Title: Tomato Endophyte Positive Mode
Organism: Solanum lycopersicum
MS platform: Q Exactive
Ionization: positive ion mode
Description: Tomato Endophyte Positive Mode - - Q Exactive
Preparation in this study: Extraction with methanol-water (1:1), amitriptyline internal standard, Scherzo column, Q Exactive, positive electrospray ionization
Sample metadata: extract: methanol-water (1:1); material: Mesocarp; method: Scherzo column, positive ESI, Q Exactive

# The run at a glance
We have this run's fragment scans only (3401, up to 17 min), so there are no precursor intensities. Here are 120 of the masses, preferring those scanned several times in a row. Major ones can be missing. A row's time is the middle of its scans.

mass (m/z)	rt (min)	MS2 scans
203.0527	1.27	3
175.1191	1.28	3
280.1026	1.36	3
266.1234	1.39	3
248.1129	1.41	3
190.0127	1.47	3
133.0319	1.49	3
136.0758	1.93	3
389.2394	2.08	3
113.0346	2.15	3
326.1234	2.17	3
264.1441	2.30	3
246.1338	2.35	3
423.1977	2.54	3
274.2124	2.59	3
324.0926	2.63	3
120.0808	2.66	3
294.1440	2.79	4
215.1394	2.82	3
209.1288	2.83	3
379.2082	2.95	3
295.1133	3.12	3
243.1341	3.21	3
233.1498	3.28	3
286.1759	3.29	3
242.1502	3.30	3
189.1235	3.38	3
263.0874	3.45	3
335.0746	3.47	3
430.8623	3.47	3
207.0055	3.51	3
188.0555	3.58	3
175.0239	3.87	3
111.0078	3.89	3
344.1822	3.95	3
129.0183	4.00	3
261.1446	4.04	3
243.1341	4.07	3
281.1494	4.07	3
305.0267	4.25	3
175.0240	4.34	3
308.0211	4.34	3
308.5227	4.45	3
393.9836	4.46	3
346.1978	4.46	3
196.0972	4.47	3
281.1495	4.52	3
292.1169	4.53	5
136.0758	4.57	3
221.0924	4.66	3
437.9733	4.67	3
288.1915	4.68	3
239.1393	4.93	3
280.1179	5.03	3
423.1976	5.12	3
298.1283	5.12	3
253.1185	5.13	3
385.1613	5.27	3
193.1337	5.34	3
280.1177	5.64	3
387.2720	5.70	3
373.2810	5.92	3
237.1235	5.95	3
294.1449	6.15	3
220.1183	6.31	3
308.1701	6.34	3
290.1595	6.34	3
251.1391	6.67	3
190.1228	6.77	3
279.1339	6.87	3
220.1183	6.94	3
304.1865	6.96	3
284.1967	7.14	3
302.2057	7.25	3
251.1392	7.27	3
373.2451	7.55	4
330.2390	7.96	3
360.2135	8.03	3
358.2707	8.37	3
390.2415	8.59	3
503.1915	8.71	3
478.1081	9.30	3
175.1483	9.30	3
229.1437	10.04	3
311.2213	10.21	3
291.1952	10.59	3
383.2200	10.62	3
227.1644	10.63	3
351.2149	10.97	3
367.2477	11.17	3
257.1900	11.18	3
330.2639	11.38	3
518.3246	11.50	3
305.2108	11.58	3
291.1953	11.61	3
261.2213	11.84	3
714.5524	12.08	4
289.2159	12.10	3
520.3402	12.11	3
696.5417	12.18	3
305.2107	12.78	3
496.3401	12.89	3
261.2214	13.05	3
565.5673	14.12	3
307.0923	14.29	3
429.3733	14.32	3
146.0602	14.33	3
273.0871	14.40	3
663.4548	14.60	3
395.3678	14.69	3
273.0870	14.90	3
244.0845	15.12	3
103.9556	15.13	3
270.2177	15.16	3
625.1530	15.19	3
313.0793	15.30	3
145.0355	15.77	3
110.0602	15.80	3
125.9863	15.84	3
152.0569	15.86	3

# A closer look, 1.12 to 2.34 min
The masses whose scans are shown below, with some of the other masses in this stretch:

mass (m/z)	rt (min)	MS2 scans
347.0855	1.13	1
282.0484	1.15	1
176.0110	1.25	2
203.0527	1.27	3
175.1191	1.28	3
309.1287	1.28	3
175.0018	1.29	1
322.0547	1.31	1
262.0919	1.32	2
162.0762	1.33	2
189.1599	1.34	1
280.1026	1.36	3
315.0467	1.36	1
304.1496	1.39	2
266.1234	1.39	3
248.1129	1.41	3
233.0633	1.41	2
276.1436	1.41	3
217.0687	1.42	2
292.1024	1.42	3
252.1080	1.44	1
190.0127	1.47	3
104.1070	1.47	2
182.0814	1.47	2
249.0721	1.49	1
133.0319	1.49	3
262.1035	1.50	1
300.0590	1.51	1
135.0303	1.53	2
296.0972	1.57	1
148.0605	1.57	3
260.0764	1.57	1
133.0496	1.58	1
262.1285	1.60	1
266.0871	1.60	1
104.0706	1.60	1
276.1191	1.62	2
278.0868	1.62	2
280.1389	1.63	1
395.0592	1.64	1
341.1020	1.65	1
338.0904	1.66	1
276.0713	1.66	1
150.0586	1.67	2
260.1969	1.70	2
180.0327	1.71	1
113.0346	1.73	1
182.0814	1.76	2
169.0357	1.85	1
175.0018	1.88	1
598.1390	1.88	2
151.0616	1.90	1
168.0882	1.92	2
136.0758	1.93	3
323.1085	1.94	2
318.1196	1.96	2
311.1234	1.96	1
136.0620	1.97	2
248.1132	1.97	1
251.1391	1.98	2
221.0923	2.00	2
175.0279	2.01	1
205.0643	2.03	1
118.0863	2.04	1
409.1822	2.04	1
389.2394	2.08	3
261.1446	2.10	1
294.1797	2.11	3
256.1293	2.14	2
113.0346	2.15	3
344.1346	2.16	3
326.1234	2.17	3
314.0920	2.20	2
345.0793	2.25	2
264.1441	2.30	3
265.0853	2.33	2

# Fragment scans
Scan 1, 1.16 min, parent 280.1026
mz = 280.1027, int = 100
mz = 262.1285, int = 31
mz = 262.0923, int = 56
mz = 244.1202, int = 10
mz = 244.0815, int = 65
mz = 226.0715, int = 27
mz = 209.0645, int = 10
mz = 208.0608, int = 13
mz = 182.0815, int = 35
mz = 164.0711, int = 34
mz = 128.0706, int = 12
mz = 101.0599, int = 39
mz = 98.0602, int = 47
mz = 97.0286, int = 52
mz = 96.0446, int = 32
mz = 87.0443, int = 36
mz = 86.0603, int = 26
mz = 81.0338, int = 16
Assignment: Ion C10H18NO8+, likely [M+H]+ of C10H17NO8; structure open. Estimated probability 0.80.
Structure candidates for C10H17NO8 [M+H]+, most likely first:
- O=C(O)CCCNC(=O)C1OC(O)C(O)C(O)C1O (in silico): 0.12
- other: 0.88
Assigned peaks:
- m/z 280.1027 C10H18NO8+ precursor
- m/z 262.0923 C10H16NO7+ (loss of H2O)
- m/z 244.0815 C10H14NO6+ (loss of 2 H2O)
- m/z 226.0715 C10H12NO5+ (loss of 3 H2O)
- m/z 208.0608 C10H10NO4+
- m/z 182.0815 C9H12NO3+
- m/z 164.0711 C9H10NO2+
- m/z 128.0706 C6H10NO2+ (loss of C4H8O6)
- m/z 101.0599 C5H9O2+ (loss of C5H9NO6)
- m/z 98.0602 C5H8NO+ (loss of C5H10O7)
- m/z 97.0286 C5H5O2+ (loss of C5H13NO6)
- m/z 96.0446 C5H6NO+ (loss of C5H12O7)
- m/z 87.0443 C4H7O2+ (loss of C6H11NO6)
- m/z 86.0603 C4H8NO+ (loss of C6H10O7)
- m/z 81.0338 C5H5O+ (loss of C5H13NO7)

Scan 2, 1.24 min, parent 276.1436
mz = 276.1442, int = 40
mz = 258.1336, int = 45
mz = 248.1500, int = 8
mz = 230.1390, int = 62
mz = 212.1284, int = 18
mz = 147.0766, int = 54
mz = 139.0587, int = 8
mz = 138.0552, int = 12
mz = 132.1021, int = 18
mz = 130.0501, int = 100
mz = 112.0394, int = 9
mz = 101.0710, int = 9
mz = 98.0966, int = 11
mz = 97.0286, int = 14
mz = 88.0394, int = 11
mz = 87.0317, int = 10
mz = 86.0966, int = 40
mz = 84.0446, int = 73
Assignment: Ion C12H22NO6+, likely [M+H]+ of C12H21NO6; structure open. Estimated probability 0.72.
Assigned peaks:
- m/z 276.1442 C12H22NO6+ precursor
- m/z 258.1336 C12H20NO5+ (loss of H2O)
- m/z 248.1500 C11H22NO5+ (loss of CO)
- m/z 230.1390 C11H20NO4+ (loss of CH2O2)
- m/z 212.1284 C11H18NO3+ (loss of CH2O2 + H2O)
- m/z 138.0552 C7H8NO2+
- m/z 132.1021 C6H14NO2+ (loss of C6H8O4)
- m/z 130.0501 C5H8NO3+ (loss of C7H14O3)
- m/z 112.0394 C5H6NO2+ (loss of C7H16O4)
- m/z 98.0966 C6H12N+ (loss of C6H10O6)
- m/z 97.0286 C5H5O2+ (loss of C7H17NO4)
- m/z 88.0394 C3H6NO2+ (loss of C9H16O4)
- m/z 86.0966 C5H12N+ (loss of C7H10O6)
- m/z 84.0446 C4H6NO+ (loss of C8H16O5)

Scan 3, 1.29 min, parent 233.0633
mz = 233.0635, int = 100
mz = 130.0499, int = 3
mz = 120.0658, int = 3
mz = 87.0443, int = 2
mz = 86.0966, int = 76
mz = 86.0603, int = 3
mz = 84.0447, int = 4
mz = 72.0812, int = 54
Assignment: Unassigned.

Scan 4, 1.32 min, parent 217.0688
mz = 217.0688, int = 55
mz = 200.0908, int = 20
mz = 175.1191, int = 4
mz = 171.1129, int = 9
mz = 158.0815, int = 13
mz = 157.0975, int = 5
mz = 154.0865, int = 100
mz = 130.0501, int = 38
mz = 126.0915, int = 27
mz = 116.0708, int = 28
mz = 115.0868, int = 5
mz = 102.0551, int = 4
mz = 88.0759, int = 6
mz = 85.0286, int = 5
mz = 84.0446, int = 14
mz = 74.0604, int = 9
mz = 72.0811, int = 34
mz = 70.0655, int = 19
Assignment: Fragments with one fitting formula: 84.0446 C4H6NO+, 74.0604 C3H8NO+, 70.0655 C4H8N+. Possible markers: 70.0655 (proline immonium).

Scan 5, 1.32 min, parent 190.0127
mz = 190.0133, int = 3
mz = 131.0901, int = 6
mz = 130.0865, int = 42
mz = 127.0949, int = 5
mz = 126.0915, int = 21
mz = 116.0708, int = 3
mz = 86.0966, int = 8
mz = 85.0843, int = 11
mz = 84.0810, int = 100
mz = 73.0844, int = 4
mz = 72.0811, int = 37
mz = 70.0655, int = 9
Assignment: Best ion formula, uncertain: C5H5KN5O+. Another ion of the same compound would help confirm this. Some main peaks are unassigned, so the spectrum may be mixed.

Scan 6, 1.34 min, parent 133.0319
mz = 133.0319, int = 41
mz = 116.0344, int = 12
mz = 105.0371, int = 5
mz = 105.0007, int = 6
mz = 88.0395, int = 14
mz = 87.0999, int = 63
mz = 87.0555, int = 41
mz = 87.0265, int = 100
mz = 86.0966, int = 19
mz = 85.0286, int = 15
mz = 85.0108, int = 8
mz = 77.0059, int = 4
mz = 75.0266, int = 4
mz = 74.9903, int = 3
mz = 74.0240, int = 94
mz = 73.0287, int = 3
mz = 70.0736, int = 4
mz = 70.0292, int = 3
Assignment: Losses from the precursor: CH2O2 to 87.0265, CH4S to 85.0286. Fragments with one fitting formula: 87.0555 C3H7N2O+, 85.0286 C4H5O2+.

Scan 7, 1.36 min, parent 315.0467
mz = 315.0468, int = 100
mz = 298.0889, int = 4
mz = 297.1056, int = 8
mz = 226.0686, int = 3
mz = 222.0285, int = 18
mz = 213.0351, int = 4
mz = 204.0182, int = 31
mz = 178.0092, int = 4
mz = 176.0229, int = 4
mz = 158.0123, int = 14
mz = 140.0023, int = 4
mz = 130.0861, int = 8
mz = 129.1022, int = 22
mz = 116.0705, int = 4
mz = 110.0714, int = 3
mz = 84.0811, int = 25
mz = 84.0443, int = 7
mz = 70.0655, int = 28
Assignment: Fragments with one fitting formula: 110.0714 C5H8N3+, 84.0811 C5H10N+, 84.0443 C4H6NO+, 70.0655 C4H8N+. Possible markers: 84.0811 (lysine or pipecolate immonium), 84.0443 (glutamate or glutamine fragment), 70.0655 (proline immonium).

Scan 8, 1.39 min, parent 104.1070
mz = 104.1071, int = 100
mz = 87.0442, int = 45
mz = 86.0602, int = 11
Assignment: Best ion formula, uncertain: C5H14NO+. Possibly formed in the source.

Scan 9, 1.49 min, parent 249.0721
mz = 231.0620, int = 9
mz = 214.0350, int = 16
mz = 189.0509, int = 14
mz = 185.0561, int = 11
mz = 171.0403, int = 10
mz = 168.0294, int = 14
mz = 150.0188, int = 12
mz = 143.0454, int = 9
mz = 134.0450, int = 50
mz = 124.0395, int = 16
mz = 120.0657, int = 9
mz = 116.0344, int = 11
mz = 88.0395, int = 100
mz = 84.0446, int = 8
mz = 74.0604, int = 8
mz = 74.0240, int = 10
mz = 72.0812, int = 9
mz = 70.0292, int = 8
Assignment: Tentatively Aspartyl-Aspartate, NC(CC(=O)O)C(=O)NC(CC(=O)O)C(=O)O or a related isomer (C8H12N2O7, [M+H]+). Estimated probability 0.59. Likely class: Carboxylic acids and derivatives.
Assigned peaks:
- m/z 231.0620 C8H11N2O6+ (loss of H2O)
- m/z 214.0350 C8H8NO6+ (loss of H2O + NH3)
- m/z 189.0509 C6H9N2O5+ (loss of C2H4O2)
- m/z 185.0561 C7H9N2O4+ (loss of CH2O2 + H2O)
- m/z 171.0403 C6H7N2O4+ (loss of C2H6O3)
- m/z 168.0294 C7H6NO4+
- m/z 150.0188 C7H4NO3+
- m/z 143.0454 C5H7N2O3+ (loss of C3H6O4)
- m/z 134.0450 C4H8NO4+ (loss of C4H5NO3)
- m/z 124.0395 C6H6NO2+ (loss of C2H7NO5)
- m/z 120.0657 C4H10NO3+ (loss of C4H3NO4)
- m/z 116.0344 C4H6NO3+ (loss of C4H7NO4)
- m/z 88.0395 C3H6NO2+ (loss of C5H7NO5)
- m/z 84.0446 C4H6NO+ (loss of C4H7NO6)
- m/z 74.0604 C3H8NO+ (loss of C5H5NO6)
- m/z 74.0240 C2H4NO2+ (loss of C6H9NO5)
- m/z 72.0812 C4H10N+ (loss of C4H3NO7)
- m/z 70.0292 C3H4NO+ (loss of C5H9NO6)

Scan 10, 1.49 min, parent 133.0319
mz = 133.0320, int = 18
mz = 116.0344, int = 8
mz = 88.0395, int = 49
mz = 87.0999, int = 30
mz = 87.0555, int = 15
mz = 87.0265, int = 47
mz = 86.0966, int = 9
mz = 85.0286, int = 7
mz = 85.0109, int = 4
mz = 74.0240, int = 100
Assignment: Ion formula C5H9O2S+; adduct and structure open. This scan alone may not settle the call. Some main peaks are unassigned, so the spectrum may be mixed.

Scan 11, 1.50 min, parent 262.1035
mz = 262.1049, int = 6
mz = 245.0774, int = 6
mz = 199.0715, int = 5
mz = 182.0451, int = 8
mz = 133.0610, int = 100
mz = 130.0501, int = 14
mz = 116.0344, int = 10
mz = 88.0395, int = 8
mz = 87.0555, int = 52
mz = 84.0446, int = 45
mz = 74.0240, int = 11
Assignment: [M+H]+ of C9H15N3O6, probably gamma-Glutamylasparagine, NC(=O)CC(NC(=O)CCC(N)C(=O)O)C(=O)O. Estimated probability 0.72.
Structure candidates for C9H15N3O6 [M+H]+, most likely first:
- gamma-Glutamylasparagine, NC(=O)CC(NC(=O)CCC(N)C(=O)O)C(=O)O: 0.72
- glu-asn, NC(=O)CC(NC(=O)C(N)CCC(=O)O)C(=O)O: 0.03
- other: 0.25
Assigned peaks:
- m/z 262.1049 C9H16N3O6+ precursor
- m/z 245.0774 C9H13N2O6+ (loss of NH3)
- m/z 199.0715 C8H11N2O4+ (loss of CH5NO2)
- m/z 182.0451 C8H8NO4+
- m/z 133.0610 C4H9N2O3+ (loss of C5H7NO3)
- m/z 130.0501 C5H8NO3+ (loss of C4H8N2O3)
- m/z 116.0344 C4H6NO3+ (loss of C5H10N2O3)
- m/z 88.0395 C3H6NO2+ (loss of C6H10N2O4)
- m/z 87.0555 C3H7N2O+ (loss of C6H9NO5)
- m/z 84.0446 C4H6NO+ (loss of C5H10N2O5)
- m/z 74.0240 C2H4NO2+ (loss of C7H12N2O4)

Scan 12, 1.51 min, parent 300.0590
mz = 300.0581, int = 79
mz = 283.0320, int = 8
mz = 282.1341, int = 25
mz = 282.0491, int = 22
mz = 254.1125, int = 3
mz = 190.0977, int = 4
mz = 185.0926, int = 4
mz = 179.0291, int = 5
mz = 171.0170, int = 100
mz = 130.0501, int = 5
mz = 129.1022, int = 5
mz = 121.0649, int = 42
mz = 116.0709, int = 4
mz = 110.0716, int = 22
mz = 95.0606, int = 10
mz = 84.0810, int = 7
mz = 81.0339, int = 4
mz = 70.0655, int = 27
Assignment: Appears at about the same time as scan 11, and the two masses fit one molecule, C9H15N3O6, as [M+H]+ there and [M+K]+ here. From this scan alone: Candidate ion formulas, none certain: C12H11N3NaO5+, score 0.18; C9H15KN3O6+, score 0.12. Losses from the precursor: H2O to 282.0491, C5H7NO3 to 171.0170. Fragments with one fitting formula: 130.0501 C5H8NO3+, 121.0649 C8H9O+, 110.0716 C5H8N3+, 95.0606 C5H7N2+, 84.0810 C5H10N+, 70.0655 C4H8N+. Possible markers: 110.0716 (histidine immonium), 70.0655 (proline immonium).

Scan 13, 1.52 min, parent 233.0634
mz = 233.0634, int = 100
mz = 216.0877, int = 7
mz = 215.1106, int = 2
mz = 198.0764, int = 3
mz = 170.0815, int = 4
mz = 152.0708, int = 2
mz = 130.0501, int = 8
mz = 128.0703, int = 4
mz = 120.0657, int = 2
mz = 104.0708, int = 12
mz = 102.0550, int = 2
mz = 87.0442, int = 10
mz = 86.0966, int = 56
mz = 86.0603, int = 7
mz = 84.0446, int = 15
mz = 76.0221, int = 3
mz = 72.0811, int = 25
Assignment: Fragments with one fitting formula: 130.0501 C5H8NO3+, 87.0442 C4H7O2+, 86.0603 C4H8NO+, 84.0446 C4H6NO+. Possible markers: 84.0446 (glutamate or glutamine fragment).

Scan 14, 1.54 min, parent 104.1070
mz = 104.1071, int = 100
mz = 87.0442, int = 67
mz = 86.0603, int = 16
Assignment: Best ion formula, uncertain: C5H14NO+. Possibly formed in the source.

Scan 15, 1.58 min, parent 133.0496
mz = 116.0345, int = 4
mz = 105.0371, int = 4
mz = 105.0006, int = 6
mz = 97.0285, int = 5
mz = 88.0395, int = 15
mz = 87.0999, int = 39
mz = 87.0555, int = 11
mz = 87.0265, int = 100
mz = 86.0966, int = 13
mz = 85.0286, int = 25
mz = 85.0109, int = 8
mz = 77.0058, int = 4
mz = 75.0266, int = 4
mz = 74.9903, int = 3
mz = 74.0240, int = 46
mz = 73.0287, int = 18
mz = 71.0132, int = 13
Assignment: Losses from the precursor: C2H4O2 to 73.0287. Fragments with one fitting formula: 88.0395 C3H6NO2+, 87.0555 C3H7N2O+, 85.0286 C4H5O2+, 74.0240 C2H4NO2+, 73.0287 C3H5O2+, 71.0132 C3H3O2+.

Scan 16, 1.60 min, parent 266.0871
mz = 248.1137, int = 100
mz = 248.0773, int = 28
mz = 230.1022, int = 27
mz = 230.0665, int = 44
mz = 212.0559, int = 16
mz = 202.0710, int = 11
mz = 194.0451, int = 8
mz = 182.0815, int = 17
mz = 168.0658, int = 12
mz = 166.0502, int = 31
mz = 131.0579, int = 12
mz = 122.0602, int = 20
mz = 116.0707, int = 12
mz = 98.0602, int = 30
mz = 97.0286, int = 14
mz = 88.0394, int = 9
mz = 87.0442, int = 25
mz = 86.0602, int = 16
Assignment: Ion C9H16NO8+, likely [M+H]+ of C9H15NO8; structure open. Estimated probability 0.93.
Structure candidates for C9H15NO8 [M+H]+, most likely first:
- O=C(O)CC(NCC(=O)C(O)C(O)CO)C(=O)O (in silico): 0.12
- other: 0.88
Assigned peaks:
- m/z 248.0773 C9H14NO7+ (loss of H2O)
- m/z 230.0665 C9H12NO6+ (loss of 2 H2O)
- m/z 212.0559 C9H10NO5+ (loss of 3 H2O)
- m/z 202.0710 C8H12NO5+ (loss of CH2O2 + H2O)
- m/z 194.0451 C9H8NO4+
- m/z 168.0658 C8H10NO3+
- m/z 166.0502 C8H8NO3+
- m/z 122.0602 C7H8NO+
- m/z 116.0707 C5H10NO2+ (loss of C4H6O6)
- m/z 98.0602 C5H8NO+ (loss of C4H8O7)
- m/z 97.0286 C5H5O2+ (loss of C4H11NO6)
- m/z 88.0394 C3H6NO2+ (loss of C6H10O6)
- m/z 87.0442 C4H7O2+ (loss of C5H9NO6)
- m/z 86.0602 C4H8NO+ (loss of C5H8O7)

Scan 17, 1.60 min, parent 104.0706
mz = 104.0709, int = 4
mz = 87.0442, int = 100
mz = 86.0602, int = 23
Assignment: [M+H]+ of C4H9NO2, probably gamma-Aminobutyric acid, NCCCC(=O)O. Estimated probability 0.73.
Structure candidates for C4H9NO2 [M+H]+, most likely first:
- gamma-Aminobutyric acid, NCCCC(=O)O: 0.73
- other: 0.27
Assigned peaks:
- m/z 104.0709 C4H10NO2+ precursor
- m/z 87.0442 C4H7O2+ (loss of NH3)
- m/z 86.0602 C4H8NO+ (loss of H2O)

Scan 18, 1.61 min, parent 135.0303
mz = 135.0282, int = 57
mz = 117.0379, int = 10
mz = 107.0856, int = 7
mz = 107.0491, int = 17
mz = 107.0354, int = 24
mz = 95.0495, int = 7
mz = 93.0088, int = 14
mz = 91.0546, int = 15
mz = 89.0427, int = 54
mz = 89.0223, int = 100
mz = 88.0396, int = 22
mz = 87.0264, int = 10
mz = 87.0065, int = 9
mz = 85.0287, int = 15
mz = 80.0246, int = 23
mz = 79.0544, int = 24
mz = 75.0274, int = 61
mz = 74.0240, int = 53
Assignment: Losses from the precursor: CO to 107.0354. Fragments with one fitting formula: 107.0354 C4H3N4+, 85.0287 C4H5O2+, 80.0246 C3H2N3+, 74.0240 C2H4NO2+.

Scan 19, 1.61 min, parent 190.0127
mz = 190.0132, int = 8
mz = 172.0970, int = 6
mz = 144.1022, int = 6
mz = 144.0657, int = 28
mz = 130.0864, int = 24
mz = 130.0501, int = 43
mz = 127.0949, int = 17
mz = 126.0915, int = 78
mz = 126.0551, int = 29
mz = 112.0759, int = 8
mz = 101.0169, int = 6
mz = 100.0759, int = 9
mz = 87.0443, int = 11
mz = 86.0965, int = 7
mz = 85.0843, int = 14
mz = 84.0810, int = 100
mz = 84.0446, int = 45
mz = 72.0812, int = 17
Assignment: No annotation.

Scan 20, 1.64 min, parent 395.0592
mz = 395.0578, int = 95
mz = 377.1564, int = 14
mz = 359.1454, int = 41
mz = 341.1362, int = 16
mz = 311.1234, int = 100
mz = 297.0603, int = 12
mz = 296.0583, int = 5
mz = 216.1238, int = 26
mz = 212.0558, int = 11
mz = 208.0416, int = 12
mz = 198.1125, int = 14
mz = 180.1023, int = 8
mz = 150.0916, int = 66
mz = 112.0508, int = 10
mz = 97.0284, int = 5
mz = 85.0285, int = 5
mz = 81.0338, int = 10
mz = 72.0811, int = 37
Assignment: Ion formula C15H16NaO11+; adduct and structure open. This scan alone may not settle the call. Some main peaks are unassigned, so the spectrum may be mixed.

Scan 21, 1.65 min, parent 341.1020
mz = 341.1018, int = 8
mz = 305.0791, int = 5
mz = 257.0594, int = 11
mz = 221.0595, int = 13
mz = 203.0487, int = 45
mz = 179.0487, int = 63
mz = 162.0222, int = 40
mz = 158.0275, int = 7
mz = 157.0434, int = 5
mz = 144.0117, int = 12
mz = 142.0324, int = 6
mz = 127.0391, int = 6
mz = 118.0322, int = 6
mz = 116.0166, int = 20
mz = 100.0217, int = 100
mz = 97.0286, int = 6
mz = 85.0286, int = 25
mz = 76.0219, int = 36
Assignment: Ion C11H21N2O8S+, likely [M+H]+ of C11H20N2O8S; structure open. Estimated probability 0.78.
Assigned peaks:
- m/z 341.1018 C11H21N2O8S+ precursor
- m/z 257.0594 C10H13N2O4S+
- m/z 221.0595 C7H13N2O4S+ (loss of C4H8O4)
- m/z 203.0487 C7H11N2O3S+ (loss of C4H10O5)
- m/z 179.0487 C5H11N2O3S+ (loss of C6H10O5)
- m/z 162.0222 C5H8NO3S+ (loss of C6H13NO5)
- m/z 158.0275 C6H8NO2S+ (loss of C5H13NO6)
- m/z 157.0434 C6H9N2OS+ (loss of C5H12O7)
- m/z 144.0117 C5H6NO2S+ (loss of C6H15NO6)
- m/z 142.0324 C6H8NOS+ (loss of C5H13NO7)
- m/z 127.0391 C6H7O3+
- m/z 118.0322 C4H8NOS+
- m/z 116.0166 C4H6NOS+
- m/z 100.0217 C4H6NS+
- m/z 97.0286 C5H5O2+
- m/z 85.0286 C4H5O2+
- m/z 76.0219 C2H6NS+

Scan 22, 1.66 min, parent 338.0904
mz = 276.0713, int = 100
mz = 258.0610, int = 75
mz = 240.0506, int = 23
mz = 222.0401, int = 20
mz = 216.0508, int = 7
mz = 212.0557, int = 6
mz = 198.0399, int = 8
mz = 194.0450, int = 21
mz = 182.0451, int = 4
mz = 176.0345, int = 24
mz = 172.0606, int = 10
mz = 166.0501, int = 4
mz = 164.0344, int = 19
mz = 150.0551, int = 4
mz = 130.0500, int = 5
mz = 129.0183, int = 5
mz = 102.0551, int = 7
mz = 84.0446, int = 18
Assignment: Candidate ion formulas, none certain: C12H20NO8S+, score 0.89. If C12H20NO8S+: fragment formulas: 276.0713 C10H14NO8+, 258.0610 C10H12NO7+, 240.0506 C10H10NO6+, 222.0401 C10H8NO5+, 216.0508 C8H10NO6+, 212.0557 C9H10NO5+, 198.0399 C8H8NO5+, 194.0450 C9H8NO4+, 176.0345 C9H6NO3+, 172.0606 C7H10NO4+, 166.0501 C8H8NO3+, 164.0344 C8H6NO3+, 150.0551 C8H8NO2+, 130.0500 C5H8NO3+, 129.0183 C5H5O4+, 102.0551 C4H8NO2+, 84.0446 C4H6NO+.

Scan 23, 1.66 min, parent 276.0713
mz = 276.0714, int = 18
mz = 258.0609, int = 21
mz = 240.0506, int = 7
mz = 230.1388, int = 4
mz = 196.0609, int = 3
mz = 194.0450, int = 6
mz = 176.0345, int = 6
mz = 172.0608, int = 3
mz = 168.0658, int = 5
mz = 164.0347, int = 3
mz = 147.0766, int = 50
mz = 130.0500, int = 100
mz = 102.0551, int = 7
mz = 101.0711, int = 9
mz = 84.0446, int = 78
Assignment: Ion C10H14NO8+, likely [M+H]+ of C10H13NO8; structure open. Estimated probability 0.82. Likely class: Carboxylic acids and derivatives.
Structure candidates for C10H13NO8 [M+H]+, most likely first:
- O=C(O)CCC(=O)C(=O)NC(CCC(=O)O)C(=O)O (in silico): 0.08
- O=C(O)CCC(NC(=O)CCC(=O)C(=O)O)C(=O)O (in silico): 0.08
- other: 0.84
Assigned peaks:
- m/z 276.0714 C10H14NO8+ precursor
- m/z 258.0609 C10H12NO7+ (loss of H2O)
- m/z 240.0506 C10H10NO6+ (loss of 2 H2O)
- m/z 194.0450 C9H8NO4+
- m/z 176.0345 C9H6NO3+
- m/z 168.0658 C8H10NO3+ (loss of C2H4O5)
- m/z 130.0500 C5H8NO3+ (loss of C5H6O5)
- m/z 102.0551 C4H8NO2+ (loss of C6H6O6)
- m/z 84.0446 C4H6NO+ (loss of C6H8O7)

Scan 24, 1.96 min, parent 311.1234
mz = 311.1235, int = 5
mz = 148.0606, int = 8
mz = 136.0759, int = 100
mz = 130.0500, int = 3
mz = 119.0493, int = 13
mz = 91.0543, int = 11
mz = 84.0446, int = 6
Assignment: Likely tyrosylglutamic acid, NC(Cc1ccc(O)cc1)C(=O)NC(CCC(=O)O)C(=O)O or a close isomer (C14H18N2O6, [M+H]+). Estimated probability 0.77.
Assigned peaks:
- m/z 311.1235 C14H19N2O6+ precursor
- m/z 148.0606 C5H10NO4+ (loss of C9H9NO2)
- m/z 136.0759 C8H10NO+ (loss of C6H9NO5)
- m/z 119.0493 C8H7O+ (loss of C6H12N2O5)
- m/z 91.0543 C7H7+
- m/z 84.0446 C4H6NO+

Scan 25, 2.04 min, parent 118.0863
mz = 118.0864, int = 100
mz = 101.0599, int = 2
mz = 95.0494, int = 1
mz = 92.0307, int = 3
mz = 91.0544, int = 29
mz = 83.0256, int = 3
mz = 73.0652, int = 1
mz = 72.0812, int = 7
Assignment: Ion formula C5H12NO2+; adduct and structure open.

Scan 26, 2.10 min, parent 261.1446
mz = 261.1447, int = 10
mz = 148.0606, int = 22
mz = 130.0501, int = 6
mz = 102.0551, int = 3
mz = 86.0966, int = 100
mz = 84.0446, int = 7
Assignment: Tentatively Leu-Glu, CC(C)CC(N)C(=O)NC(CCC(=O)O)C(=O)O or a related isomer (C11H20N2O5, [M+H]+). Estimated probability 0.58.
Assigned peaks:
- m/z 261.1447 C11H21N2O5+ precursor
- m/z 148.0606 C5H10NO4+ (loss of C6H11NO)
- m/z 130.0501 C5H8NO3+ (loss of C6H13NO2)
- m/z 86.0966 C5H12N+ (loss of C6H9NO5)
- m/z 84.0446 C4H6NO+ (loss of C7H15NO4)

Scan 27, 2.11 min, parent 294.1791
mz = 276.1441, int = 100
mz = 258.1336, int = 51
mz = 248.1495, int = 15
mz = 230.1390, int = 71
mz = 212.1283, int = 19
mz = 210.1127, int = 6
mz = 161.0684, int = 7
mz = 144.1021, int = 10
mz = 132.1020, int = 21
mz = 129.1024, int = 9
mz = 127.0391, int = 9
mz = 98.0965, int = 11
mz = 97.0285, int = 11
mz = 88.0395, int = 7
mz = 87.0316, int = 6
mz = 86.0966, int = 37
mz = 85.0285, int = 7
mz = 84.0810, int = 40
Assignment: Candidate ion formulas, none certain: C13H25N3NaO3+, score 0.11. Fragments with one fitting formula: 144.1021 C7H14NO2+, 132.1020 C6H14NO2+, 129.1024 C6H13N2O+, 127.0391 C6H7O3+, 98.0965 C6H12N+, 97.0285 C5H5O2+, 88.0395 C3H6NO2+, 86.0966 C5H12N+, 85.0285 C4H5O2+, 84.0810 C5H10N+. Possible markers: 86.0966 (leucine or isoleucine immonium), 84.0810 (lysine or pipecolate immonium).

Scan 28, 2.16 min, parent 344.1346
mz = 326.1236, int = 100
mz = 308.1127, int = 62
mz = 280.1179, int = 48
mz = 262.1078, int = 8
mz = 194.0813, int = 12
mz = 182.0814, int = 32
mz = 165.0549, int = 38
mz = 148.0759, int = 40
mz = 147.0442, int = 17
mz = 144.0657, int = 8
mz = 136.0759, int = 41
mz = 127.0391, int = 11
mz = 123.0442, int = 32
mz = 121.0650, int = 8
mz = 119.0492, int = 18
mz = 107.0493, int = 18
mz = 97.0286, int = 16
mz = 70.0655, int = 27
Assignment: Ion C15H22NO8+, likely [M+H]+ of C15H21NO8; structure open. Estimated probability 0.98.
Structure candidates for C15H21NO8 [M+H]+, most likely first:
- N-(1-deoxy-fructopyranos-1-yl)-tyrosine betaine, O=C(O)C(Cc1ccc(O)cc1)NCC1(O)OCC(O)C(O)C1O: 0.18
- N-Fructosyl tyrosine, O=C(O)C(Cc1ccc(O)cc1)NCC1(O)OC(CO)C(O)C1O: 0.17
- O=C(O)C(Cc1ccc(O)cc1)NCC(=O)C(O)C(O)C(O)CO: 0.03
- other: 0.62
Assigned peaks:
- m/z 326.1236 C15H20NO7+ (loss of H2O)
- m/z 308.1127 C15H18NO6+ (loss of 2 H2O)
- m/z 280.1179 C14H18NO5+ (loss of CH2O2 + H2O)
- m/z 262.1078 C14H16NO4+
- m/z 194.0813 C10H12NO3+ (loss of C5H10O5)
- m/z 182.0814 C9H12NO3+ (loss of C6H10O5)
- m/z 165.0549 C9H9O3+ (loss of C6H13NO5)
- m/z 148.0759 C9H10NO+ (loss of C6H12O7)
- m/z 147.0442 C9H7O2+ (loss of C6H15NO6)
- m/z 144.0657 C6H10NO3+
- m/z 136.0759 C8H10NO+
- m/z 127.0391 C6H7O3+
- m/z 123.0442 C7H7O2+
- m/z 121.0650 C8H9O+
- m/z 119.0492 C8H7O+
- m/z 107.0493 C7H7O+
- m/z 97.0286 C5H5O2+
- m/z 70.0655 C4H8N+

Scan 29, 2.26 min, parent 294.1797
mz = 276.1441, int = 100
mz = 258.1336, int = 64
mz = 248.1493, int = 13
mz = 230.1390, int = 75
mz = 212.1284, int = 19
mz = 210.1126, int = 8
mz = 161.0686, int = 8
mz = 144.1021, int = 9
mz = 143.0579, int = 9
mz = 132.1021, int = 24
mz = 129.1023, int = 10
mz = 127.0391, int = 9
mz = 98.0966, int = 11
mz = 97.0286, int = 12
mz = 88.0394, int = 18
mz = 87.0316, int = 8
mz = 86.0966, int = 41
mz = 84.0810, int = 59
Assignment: Ion C15H24N3O3+, likely [M+H]+ of C15H23N3O3; structure open. Some main peaks are unassigned, so the spectrum may be mixed.

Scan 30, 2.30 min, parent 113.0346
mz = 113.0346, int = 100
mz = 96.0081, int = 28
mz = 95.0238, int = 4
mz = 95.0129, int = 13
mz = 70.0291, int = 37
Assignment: [M+H]+ of C4H4N2O2, probably Uracil, O=c1cc[nH]c(=O)[nH]1. Estimated probability 0.79.
Structure candidates for C4H4N2O2 [M+H]+, most likely first:
- Uracil, O=c1cc[nH]c(=O)[nH]1: 0.79
- other: 0.21
Assigned peaks:
- m/z 113.0346 C4H5N2O2+ precursor
- m/z 96.0081 C4H2NO2+ (loss of NH3)
- m/z 95.0238 C4H3N2O+ (loss of H2O)
- m/z 70.0291 C3H4NO+ (loss of HNCO)

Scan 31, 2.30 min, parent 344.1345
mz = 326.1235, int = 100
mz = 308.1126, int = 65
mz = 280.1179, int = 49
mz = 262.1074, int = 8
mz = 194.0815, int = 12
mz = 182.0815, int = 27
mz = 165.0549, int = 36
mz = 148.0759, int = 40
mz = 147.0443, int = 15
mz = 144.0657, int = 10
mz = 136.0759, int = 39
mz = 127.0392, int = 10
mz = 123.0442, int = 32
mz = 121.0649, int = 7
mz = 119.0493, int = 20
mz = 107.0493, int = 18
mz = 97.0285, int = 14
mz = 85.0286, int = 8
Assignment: Ion C15H22NO8+, likely [M+H]+ of C15H21NO8; structure open. Estimated probability 0.99.
Structure candidates for C15H21NO8 [M+H]+, most likely first:
- N-(1-deoxy-fructopyranos-1-yl)-tyrosine betaine, O=C(O)C(Cc1ccc(O)cc1)NCC1(O)OCC(O)C(O)C1O: 0.18
- N-Fructosyl tyrosine, O=C(O)C(Cc1ccc(O)cc1)NCC1(O)OC(CO)C(O)C1O: 0.17
- O=C(O)C(Cc1ccc(O)cc1)NCC(=O)C(O)C(O)C(O)CO: 0.03
- other: 0.62
Assigned peaks:
- m/z 326.1235 C15H20NO7+ (loss of H2O)
- m/z 308.1126 C15H18NO6+ (loss of 2 H2O)
- m/z 280.1179 C14H18NO5+ (loss of CH2O2 + H2O)
- m/z 262.1074 C14H16NO4+
- m/z 194.0815 C10H12NO3+ (loss of C5H10O5)
- m/z 182.0815 C9H12NO3+ (loss of C6H10O5)
- m/z 165.0549 C9H9O3+ (loss of C6H13NO5)
- m/z 148.0759 C9H10NO+ (loss of C6H12O7)
- m/z 147.0443 C9H7O2+ (loss of C6H15NO6)
- m/z 144.0657 C6H10NO3+
- m/z 136.0759 C8H10NO+
- m/z 127.0392 C6H7O3+
- m/z 123.0442 C7H7O2+
- m/z 121.0649 C8H9O+
- m/z 119.0493 C8H7O+
- m/z 107.0493 C7H7O+
- m/z 97.0285 C5H5O2+
- m/z 85.0286 C4H5O2+

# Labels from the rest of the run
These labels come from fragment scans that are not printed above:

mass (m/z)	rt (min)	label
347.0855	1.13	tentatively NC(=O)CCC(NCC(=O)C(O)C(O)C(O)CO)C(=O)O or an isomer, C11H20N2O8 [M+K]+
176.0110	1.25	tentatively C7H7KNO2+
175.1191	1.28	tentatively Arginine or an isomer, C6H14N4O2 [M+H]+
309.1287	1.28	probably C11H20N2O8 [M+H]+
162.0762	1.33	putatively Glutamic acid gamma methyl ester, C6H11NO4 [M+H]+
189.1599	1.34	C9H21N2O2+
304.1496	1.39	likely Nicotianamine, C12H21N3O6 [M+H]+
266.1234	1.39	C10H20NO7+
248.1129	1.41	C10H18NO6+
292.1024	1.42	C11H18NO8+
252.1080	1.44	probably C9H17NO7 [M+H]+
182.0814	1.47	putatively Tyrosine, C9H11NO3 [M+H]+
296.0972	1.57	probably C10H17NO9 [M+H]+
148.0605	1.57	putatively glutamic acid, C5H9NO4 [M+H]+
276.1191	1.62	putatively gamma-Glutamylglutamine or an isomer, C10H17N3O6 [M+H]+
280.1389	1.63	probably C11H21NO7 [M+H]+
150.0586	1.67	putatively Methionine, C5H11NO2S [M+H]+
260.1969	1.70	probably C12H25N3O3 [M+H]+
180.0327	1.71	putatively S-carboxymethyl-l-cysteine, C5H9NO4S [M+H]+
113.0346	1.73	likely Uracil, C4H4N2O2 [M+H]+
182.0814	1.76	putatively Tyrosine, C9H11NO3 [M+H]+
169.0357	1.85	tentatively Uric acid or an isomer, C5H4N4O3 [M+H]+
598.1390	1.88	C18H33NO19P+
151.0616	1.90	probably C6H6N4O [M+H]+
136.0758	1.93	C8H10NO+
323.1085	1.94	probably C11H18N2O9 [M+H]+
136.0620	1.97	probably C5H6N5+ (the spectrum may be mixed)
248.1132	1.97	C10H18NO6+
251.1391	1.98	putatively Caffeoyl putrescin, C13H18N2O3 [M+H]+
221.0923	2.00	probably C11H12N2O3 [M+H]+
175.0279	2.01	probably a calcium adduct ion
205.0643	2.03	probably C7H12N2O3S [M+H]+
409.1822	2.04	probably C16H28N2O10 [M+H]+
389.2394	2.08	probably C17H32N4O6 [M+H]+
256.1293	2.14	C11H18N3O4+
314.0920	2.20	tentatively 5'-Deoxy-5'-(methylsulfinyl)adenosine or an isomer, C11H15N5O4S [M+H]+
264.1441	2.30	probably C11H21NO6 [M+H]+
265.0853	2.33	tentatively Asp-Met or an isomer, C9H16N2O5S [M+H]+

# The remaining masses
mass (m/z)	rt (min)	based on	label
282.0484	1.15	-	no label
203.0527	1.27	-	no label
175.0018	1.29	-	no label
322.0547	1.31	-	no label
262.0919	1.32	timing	probably [M+H-H2O]+ of the molecule that gives 280.1026 (C10H17NO8)
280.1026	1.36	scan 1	probably C10H17NO8 [M+H]+
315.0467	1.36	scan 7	no label
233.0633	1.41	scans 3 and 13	no label
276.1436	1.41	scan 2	probably C12H21NO6 [M+H]+
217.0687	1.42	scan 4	no label
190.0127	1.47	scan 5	tentatively C5H5KN5O+ (the spectrum may be mixed)
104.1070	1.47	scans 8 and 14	tentatively C5H14NO+
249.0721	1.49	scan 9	tentatively Aspartyl-Aspartate or an isomer, C8H12N2O7 [M+H]+
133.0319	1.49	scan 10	probably C5H9O2S+ (the spectrum may be mixed)
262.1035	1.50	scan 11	likely gamma-Glutamylasparagine, C9H15N3O6 [M+H]+
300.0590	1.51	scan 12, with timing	probably [M+K]+ of the molecule that gives 262.1035 (likely gamma-Glutamylasparagine)
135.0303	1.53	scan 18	no label
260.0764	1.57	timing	probably [M+H-2H2O]+ of the molecule that gives 296.0972 (C10H17NO9)
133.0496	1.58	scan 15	no label
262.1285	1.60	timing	probably [M+H-H2O]+ of the molecule that gives 280.1389 (C11H21NO7)
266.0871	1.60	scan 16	probably C9H15NO8 [M+H]+
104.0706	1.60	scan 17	likely gamma-Aminobutyric acid, C4H9NO2 [M+H]+
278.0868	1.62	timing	probably [M+H-H2O]+ of the molecule that gives 296.0972 (C10H17NO9)
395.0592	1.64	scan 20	probably C15H16NaO11+ (the spectrum may be mixed)
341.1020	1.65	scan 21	probably C11H20N2O8S [M+H]+
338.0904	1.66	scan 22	no label
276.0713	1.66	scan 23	probably C10H13NO8 [M+H]+
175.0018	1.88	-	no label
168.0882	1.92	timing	probably [M+NH4]+ of the molecule that gives 151.0616 (C6H6N4O)
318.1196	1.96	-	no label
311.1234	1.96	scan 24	likely tyrosylglutamic acid or an isomer, C14H18N2O6 [M+H]+
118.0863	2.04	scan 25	probably C5H12NO2+
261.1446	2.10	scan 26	tentatively Leu-Glu or an isomer, C11H20N2O5 [M+H]+
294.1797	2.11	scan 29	probably C15H23N3O3 [M+H]+ (the spectrum may be mixed)
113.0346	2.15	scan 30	likely Uracil, C4H4N2O2 [M+H]+
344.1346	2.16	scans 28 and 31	probably C15H21NO8 [M+H]+
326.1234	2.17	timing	probably [M+H-H2O]+ of the molecule that gives 344.1346 (C15H21NO8)
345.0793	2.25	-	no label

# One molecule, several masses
- At 1.36 min, 2 masses probably come from one molecule, C10H17NO8: 280.1026 [M+H]+ and 262.0919 [M+H-H2O]+.
- At 1.50 min, 2 masses probably come from one molecule, likely gamma-Glutamylasparagine (C9H15N3O6): 262.1035 [M+H]+ and 300.0590 [M+K]+.
- At 1.57 min, 3 masses probably come from one molecule, C10H17NO9: 296.0972 [M+H]+, 278.0868 [M+H-H2O]+ and 260.0764 [M+H-2H2O]+.
- At 1.63 min, 2 masses probably come from one molecule, C11H21NO7: 280.1389 [M+H]+ and 262.1285 [M+H-H2O]+.
- At 1.90 min, 2 masses probably come from one molecule, C6H6N4O: 151.0616 [M+H]+ and 168.0882 [M+NH4]+.
- At 2.16 min, 2 masses probably come from one molecule, C15H21NO8: 344.1346 [M+H]+ and 326.1234 [M+H-H2O]+.